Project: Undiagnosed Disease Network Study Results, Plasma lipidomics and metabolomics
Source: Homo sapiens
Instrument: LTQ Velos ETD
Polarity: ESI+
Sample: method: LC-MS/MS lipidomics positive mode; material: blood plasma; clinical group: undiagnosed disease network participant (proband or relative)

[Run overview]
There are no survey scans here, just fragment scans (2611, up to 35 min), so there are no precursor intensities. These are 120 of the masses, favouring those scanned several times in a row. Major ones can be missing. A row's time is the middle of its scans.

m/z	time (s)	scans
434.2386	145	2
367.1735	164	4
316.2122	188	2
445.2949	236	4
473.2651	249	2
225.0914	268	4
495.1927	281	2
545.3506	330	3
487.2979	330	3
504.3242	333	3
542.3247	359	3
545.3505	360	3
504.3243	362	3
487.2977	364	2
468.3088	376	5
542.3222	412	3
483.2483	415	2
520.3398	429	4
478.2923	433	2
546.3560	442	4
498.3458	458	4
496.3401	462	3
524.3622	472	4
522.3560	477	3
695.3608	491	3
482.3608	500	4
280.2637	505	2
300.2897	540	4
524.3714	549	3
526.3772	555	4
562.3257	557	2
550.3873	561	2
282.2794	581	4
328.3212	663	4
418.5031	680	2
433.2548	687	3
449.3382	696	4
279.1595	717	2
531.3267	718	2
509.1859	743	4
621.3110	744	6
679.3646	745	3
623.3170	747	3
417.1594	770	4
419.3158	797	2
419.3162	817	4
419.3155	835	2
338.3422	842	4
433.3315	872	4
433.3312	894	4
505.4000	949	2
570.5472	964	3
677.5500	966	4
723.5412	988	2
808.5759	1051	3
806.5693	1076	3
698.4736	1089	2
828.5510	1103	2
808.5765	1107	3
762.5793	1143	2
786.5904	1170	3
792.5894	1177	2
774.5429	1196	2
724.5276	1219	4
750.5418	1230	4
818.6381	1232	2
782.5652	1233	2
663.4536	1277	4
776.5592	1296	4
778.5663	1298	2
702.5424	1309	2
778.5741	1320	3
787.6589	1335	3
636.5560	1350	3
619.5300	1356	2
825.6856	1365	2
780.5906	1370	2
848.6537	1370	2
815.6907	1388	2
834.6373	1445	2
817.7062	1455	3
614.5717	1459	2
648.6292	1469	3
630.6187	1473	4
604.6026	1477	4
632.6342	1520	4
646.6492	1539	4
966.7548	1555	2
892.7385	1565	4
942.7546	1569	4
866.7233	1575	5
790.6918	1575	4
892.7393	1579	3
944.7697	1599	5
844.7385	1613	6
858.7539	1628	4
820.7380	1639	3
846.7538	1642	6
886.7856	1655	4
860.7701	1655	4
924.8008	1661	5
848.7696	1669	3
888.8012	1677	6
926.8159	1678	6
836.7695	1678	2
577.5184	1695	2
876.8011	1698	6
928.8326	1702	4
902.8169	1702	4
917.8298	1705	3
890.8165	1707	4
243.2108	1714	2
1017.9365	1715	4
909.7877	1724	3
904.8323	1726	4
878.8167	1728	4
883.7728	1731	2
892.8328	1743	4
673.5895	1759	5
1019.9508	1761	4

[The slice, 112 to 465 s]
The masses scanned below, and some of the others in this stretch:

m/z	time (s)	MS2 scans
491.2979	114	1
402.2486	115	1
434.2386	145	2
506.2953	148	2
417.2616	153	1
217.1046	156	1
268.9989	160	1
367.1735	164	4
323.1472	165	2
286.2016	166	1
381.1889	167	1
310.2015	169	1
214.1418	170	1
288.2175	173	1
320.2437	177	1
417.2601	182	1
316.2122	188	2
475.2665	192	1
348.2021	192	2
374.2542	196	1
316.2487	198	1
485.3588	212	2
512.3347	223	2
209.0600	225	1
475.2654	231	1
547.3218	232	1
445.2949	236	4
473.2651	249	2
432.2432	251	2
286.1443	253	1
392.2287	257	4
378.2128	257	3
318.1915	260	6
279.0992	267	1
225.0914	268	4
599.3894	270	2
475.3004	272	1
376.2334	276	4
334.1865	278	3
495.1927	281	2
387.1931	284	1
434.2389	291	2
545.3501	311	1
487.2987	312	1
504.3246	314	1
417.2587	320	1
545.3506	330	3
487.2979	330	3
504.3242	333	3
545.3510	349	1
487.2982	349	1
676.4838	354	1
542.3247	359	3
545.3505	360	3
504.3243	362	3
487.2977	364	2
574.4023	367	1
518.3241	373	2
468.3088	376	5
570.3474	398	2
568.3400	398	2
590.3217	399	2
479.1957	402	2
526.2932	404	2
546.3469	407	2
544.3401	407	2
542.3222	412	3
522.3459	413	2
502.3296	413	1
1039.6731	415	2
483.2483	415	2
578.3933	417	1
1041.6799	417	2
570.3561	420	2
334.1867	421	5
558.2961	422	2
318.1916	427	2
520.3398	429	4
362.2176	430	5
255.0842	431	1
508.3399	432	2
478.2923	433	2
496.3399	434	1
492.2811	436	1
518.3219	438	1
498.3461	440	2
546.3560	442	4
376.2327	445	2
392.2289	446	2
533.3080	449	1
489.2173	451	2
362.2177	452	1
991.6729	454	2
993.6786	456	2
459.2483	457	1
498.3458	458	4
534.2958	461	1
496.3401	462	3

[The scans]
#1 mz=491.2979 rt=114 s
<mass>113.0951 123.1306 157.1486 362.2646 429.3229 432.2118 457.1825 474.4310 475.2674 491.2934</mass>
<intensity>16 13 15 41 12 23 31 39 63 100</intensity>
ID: No formula scored well. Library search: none.

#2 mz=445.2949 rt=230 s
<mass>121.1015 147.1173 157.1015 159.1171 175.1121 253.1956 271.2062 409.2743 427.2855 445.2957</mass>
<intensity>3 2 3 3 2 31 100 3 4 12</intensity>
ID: Likely formula C27H40O5 ([M+H]+, ion C27H41O5+). Estimated probability 0.98. Likely class: Steroids and steroid derivatives.
Peak assignments:
445.2957 precursor
271.2062 C19H27O+
253.1956 C19H25+

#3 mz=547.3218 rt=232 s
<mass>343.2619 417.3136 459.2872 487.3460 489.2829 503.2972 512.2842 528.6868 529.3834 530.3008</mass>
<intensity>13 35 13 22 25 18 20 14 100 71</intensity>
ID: Neutral losses: H2O + NH3 to 512.2842. No formula scored well. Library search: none.

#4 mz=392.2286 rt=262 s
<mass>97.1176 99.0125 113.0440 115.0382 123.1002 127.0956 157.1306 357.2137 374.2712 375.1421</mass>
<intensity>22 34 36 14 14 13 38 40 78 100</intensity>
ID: No formula scored well. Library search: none.

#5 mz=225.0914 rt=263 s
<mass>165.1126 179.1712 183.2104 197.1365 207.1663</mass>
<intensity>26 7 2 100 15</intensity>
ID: Ion formula C15H13O2+; adduct and structure open. A better scan would help confirm this.

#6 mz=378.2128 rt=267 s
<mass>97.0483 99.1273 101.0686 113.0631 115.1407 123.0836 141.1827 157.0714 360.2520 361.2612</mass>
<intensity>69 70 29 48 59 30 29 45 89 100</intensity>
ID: Tentative composition C17H32NO8+. A better scan would help confirm this. Some main peaks are unassigned, so the spectrum may be mixed.

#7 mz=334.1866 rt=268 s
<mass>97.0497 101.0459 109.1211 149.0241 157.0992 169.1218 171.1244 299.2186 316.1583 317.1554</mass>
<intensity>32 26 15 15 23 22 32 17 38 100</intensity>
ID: Ion formula C15H28NO7+; adduct and structure open. A better scan would help confirm this.

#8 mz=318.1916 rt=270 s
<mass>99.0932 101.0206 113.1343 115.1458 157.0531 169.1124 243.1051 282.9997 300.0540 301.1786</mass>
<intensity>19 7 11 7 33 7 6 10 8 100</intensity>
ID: Ion formula C15H28NO6+; adduct and structure open. A better scan would help confirm this. Some main peaks are unassigned, so the spectrum may be mixed.

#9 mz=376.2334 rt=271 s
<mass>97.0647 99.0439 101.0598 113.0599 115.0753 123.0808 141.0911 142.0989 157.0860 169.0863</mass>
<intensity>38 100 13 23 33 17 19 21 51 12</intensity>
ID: Tentative composition C18H34NO7+. A better scan would help confirm this. Estimated probability 0.68.
Peak assignments:
169.0863 C9H13O3+
157.0860 C8H13O3+
141.0911 C8H13O2+
123.0808 C8H11O+
115.0753 C6H11O2+
113.0599 C6H9O2+
101.0598 C5H9O2+
99.0439 C5H7O2+
97.0647 C6H9O+

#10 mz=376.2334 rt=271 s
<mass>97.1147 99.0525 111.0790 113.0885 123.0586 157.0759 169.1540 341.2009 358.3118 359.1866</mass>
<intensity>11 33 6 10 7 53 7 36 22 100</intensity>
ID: Tentative composition C18H34NO7+. A better scan would help confirm this. Some main peaks are unassigned, so the spectrum may be mixed.

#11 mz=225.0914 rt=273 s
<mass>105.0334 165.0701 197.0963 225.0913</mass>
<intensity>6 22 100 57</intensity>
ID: Tentatively methyl 2-hydroxy-2,2-diphenylacetate, COC(=O)C(O)(c1ccccc1)c1ccccc1 (C15H14O3, [M+H-H2O]+). Estimated probability 0.69.
Peak assignments:
225.0913 precursor
197.0963 C14H13O+ (CO lost)
165.0701 C13H9+ (C2H4O2 lost)
105.0334 C7H5O+
Candidates for C15H14O3 [M+H-H2O]+, with the chance of each:
0.69 methyl 2-hydroxy-2,2-diphenylacetate, COC(=O)C(O)(c1ccccc1)c1ccccc1
0.31 not listed

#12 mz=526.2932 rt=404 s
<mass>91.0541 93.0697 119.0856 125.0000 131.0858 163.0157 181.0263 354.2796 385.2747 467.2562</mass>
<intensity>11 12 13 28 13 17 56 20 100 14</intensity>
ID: Ion formula C27H45NO7P+; adduct and structure open. Estimated probability 1.00. Likely class: Glycerophospholipids.
Peak assignments:
467.2562 C25H40O6P+ (C2H5NO lost)
385.2747 C25H37O3+
354.2796 C24H36NO+
181.0263 C5H10O5P+
163.0157 C5H8O4P+
131.0858 C10H11+
125.0000 C2H6O4P+
119.0856 C9H11+
93.0697 C7H9+
91.0541 C7H7+

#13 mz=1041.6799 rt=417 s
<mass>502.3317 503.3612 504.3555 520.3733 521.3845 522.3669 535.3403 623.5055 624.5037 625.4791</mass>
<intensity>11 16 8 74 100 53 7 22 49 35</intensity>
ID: Tentative composition C52H101N2O14P2+. What was isolated is the M+2 isotope of that ion.

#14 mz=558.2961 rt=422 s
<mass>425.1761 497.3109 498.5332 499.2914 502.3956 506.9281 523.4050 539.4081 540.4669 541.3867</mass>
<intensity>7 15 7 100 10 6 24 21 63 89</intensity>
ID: Ion formula C26H50KNO7P+; adduct and structure open. This ion alone may not settle the call.

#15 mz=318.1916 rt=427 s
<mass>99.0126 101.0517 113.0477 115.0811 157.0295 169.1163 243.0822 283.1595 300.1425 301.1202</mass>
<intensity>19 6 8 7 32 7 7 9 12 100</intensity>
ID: Ion formula C15H28NO6+; adduct and structure open. A better scan would help confirm this. Some main peaks are unassigned, so the spectrum may be mixed.

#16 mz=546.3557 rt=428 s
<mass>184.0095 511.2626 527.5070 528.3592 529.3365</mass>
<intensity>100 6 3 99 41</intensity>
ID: Tentative composition C28H53NO7P+. A better scan would help confirm this. Some main peaks are unassigned, so the spectrum may be mixed.

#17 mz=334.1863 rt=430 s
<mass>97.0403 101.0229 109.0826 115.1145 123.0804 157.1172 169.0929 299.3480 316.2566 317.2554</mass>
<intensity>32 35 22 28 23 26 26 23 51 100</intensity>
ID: Ion formula C15H28NO7+; adduct and structure open. A better scan would help confirm this.

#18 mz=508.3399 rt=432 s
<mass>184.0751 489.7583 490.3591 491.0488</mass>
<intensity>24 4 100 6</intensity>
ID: Tentative composition C25H51NO7P+. Some main peaks are unassigned, so the spectrum may be mixed.

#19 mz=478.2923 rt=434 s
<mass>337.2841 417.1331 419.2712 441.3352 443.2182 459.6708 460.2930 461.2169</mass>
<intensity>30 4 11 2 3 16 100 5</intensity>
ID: Tentative composition C23H45NO7P+. A better scan would help confirm this.

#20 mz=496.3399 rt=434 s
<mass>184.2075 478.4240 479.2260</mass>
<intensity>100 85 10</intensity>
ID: Tentative composition C24H51NO7P+.

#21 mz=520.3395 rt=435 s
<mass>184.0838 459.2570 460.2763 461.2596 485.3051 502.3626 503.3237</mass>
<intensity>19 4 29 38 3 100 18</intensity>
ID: Ion formula C26H51NO7P+; adduct and structure open. A better scan would help confirm this. Some main peaks are unassigned, so the spectrum may be mixed.

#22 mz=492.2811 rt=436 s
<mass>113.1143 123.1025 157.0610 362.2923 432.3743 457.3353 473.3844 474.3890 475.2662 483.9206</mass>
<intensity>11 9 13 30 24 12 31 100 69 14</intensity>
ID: Ion formula C23H42NO10+; adduct and structure open. A better scan would help confirm this.

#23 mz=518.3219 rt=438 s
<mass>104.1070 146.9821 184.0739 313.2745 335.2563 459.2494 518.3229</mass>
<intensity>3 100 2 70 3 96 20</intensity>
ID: Tentatively the lipid LPC 16:0 (C24H50NO7P, [M+Na]+). Estimated probability 0.64.
Peak assignments:
518.3229 precursor
459.2494 C21H41NaO7P+ (C3H9N lost)
313.2745 C19H37O3+
146.9821 C2H5NaO4P+

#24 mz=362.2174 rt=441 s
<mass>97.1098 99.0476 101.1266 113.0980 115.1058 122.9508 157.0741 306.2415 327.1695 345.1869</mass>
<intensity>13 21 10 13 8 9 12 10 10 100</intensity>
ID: Tentative composition C17H32NO7+. A better scan would help confirm this.

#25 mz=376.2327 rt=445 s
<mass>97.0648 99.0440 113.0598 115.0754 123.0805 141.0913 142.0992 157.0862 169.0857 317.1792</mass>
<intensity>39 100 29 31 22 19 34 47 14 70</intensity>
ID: Fragments with one fitting formula: 157.0862 C8H13O3+, 141.0913 C8H13O2+, 123.0805 C8H11O+, 115.0754 C6H11O2+, 113.0598 C6H9O2+, 99.0440 C5H7O2+, 97.0648 C6H9O+. No formula scored well. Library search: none.

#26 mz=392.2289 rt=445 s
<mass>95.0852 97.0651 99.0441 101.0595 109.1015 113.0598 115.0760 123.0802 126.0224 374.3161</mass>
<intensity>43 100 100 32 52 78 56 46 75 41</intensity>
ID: Tentative composition C18H34NO8+. A better scan would help confirm this. Estimated probability 0.74.
Peak assignments:
123.0802 C8H11O+
115.0760 C6H11O2+
113.0598 C6H9O2+
109.1015 C8H13+
101.0595 C5H9O2+
99.0441 C5H7O2+
97.0651 C6H9O+
95.0852 C7H11+

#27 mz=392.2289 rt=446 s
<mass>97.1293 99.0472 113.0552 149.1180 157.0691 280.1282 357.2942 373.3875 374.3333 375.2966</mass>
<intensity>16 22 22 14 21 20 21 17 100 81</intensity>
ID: Tentative composition C18H34NO8+. A better scan would help confirm this.

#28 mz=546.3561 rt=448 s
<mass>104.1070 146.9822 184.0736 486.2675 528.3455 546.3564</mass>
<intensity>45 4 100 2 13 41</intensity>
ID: Probably LPC 20:3, C28H52NO7P, as [M+H]+. Estimated probability 0.71.
Peak assignments:
546.3564 precursor
528.3455 C28H51NO6P+ (H2O lost)
184.0736 C5H15NO4P+
104.1070 C5H14NO+

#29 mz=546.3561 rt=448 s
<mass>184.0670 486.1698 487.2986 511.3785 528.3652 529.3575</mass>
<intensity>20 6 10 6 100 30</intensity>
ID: Ion formula C28H53NO7P+; adduct and structure open. A better scan would help confirm this. Some main peaks are unassigned, so the spectrum may be mixed.

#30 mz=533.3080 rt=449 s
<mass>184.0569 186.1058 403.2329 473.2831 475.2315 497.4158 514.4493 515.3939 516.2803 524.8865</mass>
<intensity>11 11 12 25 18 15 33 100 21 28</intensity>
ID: Tentative composition C30H45O8+. A better scan would help confirm this.

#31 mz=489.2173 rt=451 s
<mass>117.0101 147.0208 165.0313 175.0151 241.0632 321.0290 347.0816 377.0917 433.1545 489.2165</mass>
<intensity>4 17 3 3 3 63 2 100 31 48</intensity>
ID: Neutral losses: C4H8 to 433.1545. Tentative formulas, best first: C28H35NaO4P+, score 0.16. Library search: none.

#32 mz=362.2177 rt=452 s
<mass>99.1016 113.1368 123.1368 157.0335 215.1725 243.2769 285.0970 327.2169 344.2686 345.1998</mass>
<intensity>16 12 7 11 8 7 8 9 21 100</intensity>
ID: Ion formula C17H32NO7+; adduct and structure open. A better scan would help confirm this.

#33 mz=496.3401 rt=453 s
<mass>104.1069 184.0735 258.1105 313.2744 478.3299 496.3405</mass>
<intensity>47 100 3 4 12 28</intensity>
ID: Lipid: LPC 16:0 (C24H50NO7P, [M+H]+).
Peak assignments:
496.3405 precursor
478.3299 C24H49NO6P+ (H2O lost)
184.0735 C5H15NO4P+
104.1069 C5H14NO+

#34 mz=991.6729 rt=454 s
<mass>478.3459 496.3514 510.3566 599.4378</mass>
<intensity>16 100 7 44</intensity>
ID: Ion formula C48H101N2O14P2+; adduct and structure open. A better scan would help confirm this. Estimated probability 0.96.

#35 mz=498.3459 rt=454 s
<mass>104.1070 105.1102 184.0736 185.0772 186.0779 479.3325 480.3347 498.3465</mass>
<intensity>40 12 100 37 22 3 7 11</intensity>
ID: Tentative composition C24H51NO7P+. What was isolated is the M+2 isotope of that ion. Estimated probability 0.81.

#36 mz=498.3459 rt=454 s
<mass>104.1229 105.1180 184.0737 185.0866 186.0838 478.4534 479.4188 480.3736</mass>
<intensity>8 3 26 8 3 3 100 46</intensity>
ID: Tentative composition C24H51NO7P+. What was isolated is the M+2 isotope of that ion.

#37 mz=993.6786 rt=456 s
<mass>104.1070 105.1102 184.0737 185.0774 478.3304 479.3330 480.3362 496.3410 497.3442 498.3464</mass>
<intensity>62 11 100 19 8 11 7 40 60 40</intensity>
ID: Tentative composition C48H101N2O14P2+. What was isolated is the M+2 isotope of that ion. Estimated probability 0.85.

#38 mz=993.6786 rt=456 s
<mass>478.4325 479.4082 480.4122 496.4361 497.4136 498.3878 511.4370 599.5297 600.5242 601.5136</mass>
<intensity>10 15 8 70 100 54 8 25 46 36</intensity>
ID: Tentative composition C48H101N2O14P2+. What was isolated is the M+2 isotope of that ion. Estimated probability 0.86.

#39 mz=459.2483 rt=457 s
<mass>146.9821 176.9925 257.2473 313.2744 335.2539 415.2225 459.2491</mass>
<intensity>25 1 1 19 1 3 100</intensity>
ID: [M+Na]+ of C21H41O7P; a weak lead is C=COP(=O)(O)OCC(O)COC(=O)CCCCCCCCCCCCCCC or something close to it. Estimated probability 0.51. Likely class: Glycerophospholipids.
Peak assignments:
459.2491 precursor
415.2225 C19H37NaO6P+ (C2H4O lost)
313.2744 C19H37O3+
146.9821 C2H5NaO4P+
Candidates for C21H41O7P [M+Na]+, with the chance of each:
0.25 C=COP(=O)(O)OCC(O)COC(=O)CCCCCCCCCCCCCCC
0.10 CCCCCCCCCCCCCCCC(=O)OCC(O)COP1(=O)OCCO1 (in silico)
0.65 not listed

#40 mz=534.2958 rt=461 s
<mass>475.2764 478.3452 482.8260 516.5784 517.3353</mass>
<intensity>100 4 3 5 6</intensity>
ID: Elutes with scan 33, and together they fit one molecule, C24H50NO7P, as [M+H]+ there and [M+K]+ here. That would make the ion C24H50KNO7P+.

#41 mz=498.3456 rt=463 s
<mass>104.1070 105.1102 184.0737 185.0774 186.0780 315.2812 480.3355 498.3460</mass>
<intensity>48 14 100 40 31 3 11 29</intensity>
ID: Tentative composition C24H51NO7P+. What was isolated is the M+2 isotope of that ion. Estimated probability 0.74.

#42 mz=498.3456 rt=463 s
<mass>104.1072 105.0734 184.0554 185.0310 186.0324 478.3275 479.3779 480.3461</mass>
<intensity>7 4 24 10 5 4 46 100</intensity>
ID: Tentative composition C24H51NO7P+. What was isolated is the M+2 isotope of that ion.

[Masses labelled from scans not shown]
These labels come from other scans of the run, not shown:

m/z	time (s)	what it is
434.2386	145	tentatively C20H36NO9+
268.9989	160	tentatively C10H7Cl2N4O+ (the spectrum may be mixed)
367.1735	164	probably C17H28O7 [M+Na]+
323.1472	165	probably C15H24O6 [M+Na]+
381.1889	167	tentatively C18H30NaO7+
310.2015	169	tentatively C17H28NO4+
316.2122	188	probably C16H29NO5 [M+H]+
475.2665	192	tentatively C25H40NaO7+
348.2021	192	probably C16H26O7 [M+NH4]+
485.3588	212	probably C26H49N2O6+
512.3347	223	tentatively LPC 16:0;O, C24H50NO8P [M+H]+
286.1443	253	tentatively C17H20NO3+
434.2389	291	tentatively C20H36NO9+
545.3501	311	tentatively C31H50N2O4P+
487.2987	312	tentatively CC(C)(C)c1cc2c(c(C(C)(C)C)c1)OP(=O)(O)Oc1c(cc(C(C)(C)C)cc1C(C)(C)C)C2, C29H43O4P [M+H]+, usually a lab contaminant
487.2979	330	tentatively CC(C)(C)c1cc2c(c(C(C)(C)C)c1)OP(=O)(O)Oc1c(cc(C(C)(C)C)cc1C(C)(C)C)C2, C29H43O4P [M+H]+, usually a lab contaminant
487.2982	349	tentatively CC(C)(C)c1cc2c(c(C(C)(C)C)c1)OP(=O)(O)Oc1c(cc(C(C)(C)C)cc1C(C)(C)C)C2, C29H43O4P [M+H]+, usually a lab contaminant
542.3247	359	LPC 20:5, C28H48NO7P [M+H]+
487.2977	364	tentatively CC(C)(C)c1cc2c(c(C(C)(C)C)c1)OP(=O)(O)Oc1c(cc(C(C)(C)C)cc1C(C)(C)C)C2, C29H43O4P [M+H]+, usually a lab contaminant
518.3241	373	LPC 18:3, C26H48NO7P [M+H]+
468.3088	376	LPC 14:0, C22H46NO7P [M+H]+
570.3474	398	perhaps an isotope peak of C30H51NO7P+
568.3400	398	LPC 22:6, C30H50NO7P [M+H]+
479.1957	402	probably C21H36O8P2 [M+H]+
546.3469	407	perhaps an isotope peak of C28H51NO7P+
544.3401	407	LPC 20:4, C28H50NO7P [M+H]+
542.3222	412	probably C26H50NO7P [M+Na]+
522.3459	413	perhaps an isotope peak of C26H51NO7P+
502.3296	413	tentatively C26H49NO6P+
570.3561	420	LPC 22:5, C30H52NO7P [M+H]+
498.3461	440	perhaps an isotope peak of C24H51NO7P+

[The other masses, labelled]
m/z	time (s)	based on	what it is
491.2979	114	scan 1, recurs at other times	not assigned (perhaps background, or a peak's tail)
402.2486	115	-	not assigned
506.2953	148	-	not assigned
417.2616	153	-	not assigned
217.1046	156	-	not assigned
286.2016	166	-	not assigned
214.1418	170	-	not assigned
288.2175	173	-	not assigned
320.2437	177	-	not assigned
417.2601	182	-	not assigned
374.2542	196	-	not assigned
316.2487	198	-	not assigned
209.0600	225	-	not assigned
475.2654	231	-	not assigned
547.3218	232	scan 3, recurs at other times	not assigned (perhaps background, or a peak's tail)
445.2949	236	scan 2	probably C27H40O5 [M+H]+
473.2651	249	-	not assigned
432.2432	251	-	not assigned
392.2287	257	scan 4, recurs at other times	not assigned (perhaps background, or a peak's tail)
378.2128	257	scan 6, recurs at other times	tentatively C17H32NO8+ (the spectrum may be mixed) (perhaps background, or a peak's tail)
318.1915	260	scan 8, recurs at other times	probably C15H28NO6+ (the spectrum may be mixed) (perhaps background, or a peak's tail)
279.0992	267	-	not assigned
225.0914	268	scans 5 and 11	tentatively methyl 2-hydroxy-2,2-diphenylacetate, C15H14O3 [M+H-H2O]+
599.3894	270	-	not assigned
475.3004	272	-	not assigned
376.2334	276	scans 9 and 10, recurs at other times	tentatively C18H34NO7+ (perhaps background, or a peak's tail)
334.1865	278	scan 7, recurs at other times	probably C15H28NO7+ (perhaps background, or a peak's tail)
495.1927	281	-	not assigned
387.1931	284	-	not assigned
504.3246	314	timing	probably [M+NH4]+ of the molecule that gives 487.2987 (C29H43O4P), usually a lab contaminant
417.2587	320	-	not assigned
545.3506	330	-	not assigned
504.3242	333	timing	probably [M+NH4]+ of the molecule that gives 487.2979 (C29H43O4P), usually a lab contaminant
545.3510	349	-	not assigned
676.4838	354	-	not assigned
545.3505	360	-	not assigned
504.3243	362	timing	probably [M+NH4]+ of the molecule that gives 487.2977 (C29H43O4P), usually a lab contaminant
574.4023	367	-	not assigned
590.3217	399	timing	probably [M+Na]+ of the molecule that gives 568.3400 (LPC 22:6)
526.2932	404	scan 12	C27H45NO7P+
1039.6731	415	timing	probably [2M+H]+ of the molecule that gives 542.3222 (C26H50NO7P)
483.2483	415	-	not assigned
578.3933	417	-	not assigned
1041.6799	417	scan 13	perhaps an isotope peak of C52H101N2O14P2+
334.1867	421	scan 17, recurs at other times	probably C15H28NO7+ (perhaps background, or a peak's tail)
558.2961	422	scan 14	probably C26H50KNO7P+
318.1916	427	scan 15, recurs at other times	probably C15H28NO6+ (the spectrum may be mixed) (perhaps background, or a peak's tail)
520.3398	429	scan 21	probably C26H51NO7P+ (the spectrum may be mixed)
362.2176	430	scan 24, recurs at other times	tentatively C17H32NO7+ (perhaps background, or a peak's tail)
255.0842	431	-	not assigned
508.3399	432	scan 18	tentatively C25H51NO7P+ (the spectrum may be mixed)
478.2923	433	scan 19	tentatively C23H45NO7P+
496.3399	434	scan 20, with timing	probably [M+H]+ of the molecule that gives 518.3219 (tentatively LPC 16:0)
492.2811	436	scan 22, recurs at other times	probably C23H42NO10+ (perhaps background, or a peak's tail)
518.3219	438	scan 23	tentatively LPC 16:0, C24H50NO7P [M+Na]+
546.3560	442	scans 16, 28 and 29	likely LPC 20:3, C28H52NO7P [M+H]+
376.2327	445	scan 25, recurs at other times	not assigned (perhaps background, or a peak's tail)
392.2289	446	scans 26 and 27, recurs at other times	tentatively C18H34NO8+ (perhaps background, or a peak's tail)
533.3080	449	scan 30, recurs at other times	tentatively C30H45O8+ (perhaps background, or a peak's tail)
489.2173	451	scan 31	not assigned
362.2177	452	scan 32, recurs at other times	probably C17H32NO7+ (perhaps background, or a peak's tail)
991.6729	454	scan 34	probably C48H101N2O14P2+
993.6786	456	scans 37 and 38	perhaps an isotope peak of C48H101N2O14P2+
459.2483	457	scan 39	tentatively C=COP(=O)(O)OCC(O)COC(=O)CCCCCCCCCCCCCCC or an isomer, C21H41O7P [M+Na]+
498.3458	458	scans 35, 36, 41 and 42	perhaps an isotope peak of C24H51NO7P+
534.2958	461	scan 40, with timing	probably [M+K]+ of the molecule that gives 496.3401 (LPC 16:0)
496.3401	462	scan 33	LPC 16:0, C24H50NO7P [M+H]+

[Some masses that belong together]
- At 312 s, 2 masses probably come from one molecule, tentatively CC(C)(C)c1cc2c(c(C(C)(C)C)c1)OP(=O)(O)Oc1c(cc(C(C)(C)C)cc1C(C)(C)C)C2 (C29H43O4P), usually a lab contaminant: 487.2987 [M+H]+ and 504.3246 [M+NH4]+.
- At 330 s, 2 masses probably come from one molecule, tentatively CC(C)(C)c1cc2c(c(C(C)(C)C)c1)OP(=O)(O)Oc1c(cc(C(C)(C)C)cc1C(C)(C)C)C2 (C29H43O4P), usually a lab contaminant: 487.2979 [M+H]+ and 504.3242 [M+NH4]+.
- At 364 s, 2 masses probably come from one molecule, tentatively CC(C)(C)c1cc2c(c(C(C)(C)C)c1)OP(=O)(O)Oc1c(cc(C(C)(C)C)cc1C(C)(C)C)C2 (C29H43O4P), usually a lab contaminant: 487.2977 [M+H]+ and 504.3243 [M+NH4]+.
- At 398 s, 2 masses probably come from one molecule, LPC 22:6 (C30H50NO7P): 568.3400 [M+H]+ and 590.3217 [M+Na]+.
- At 412 s, 2 masses probably come from one molecule, C26H50NO7P: 542.3222 [M+Na]+ and 1039.6731 [2M+H]+.
- At 438 s, 2 masses probably come from one molecule, tentatively LPC 16:0 (C24H50NO7P): 518.3219 [M+Na]+ and 496.3399 [M+H]+.
- At 462 s, 2 masses probably come from one molecule, LPC 16:0 (C24H50NO7P): 496.3401 [M+H]+ and 534.2958 [M+K]+.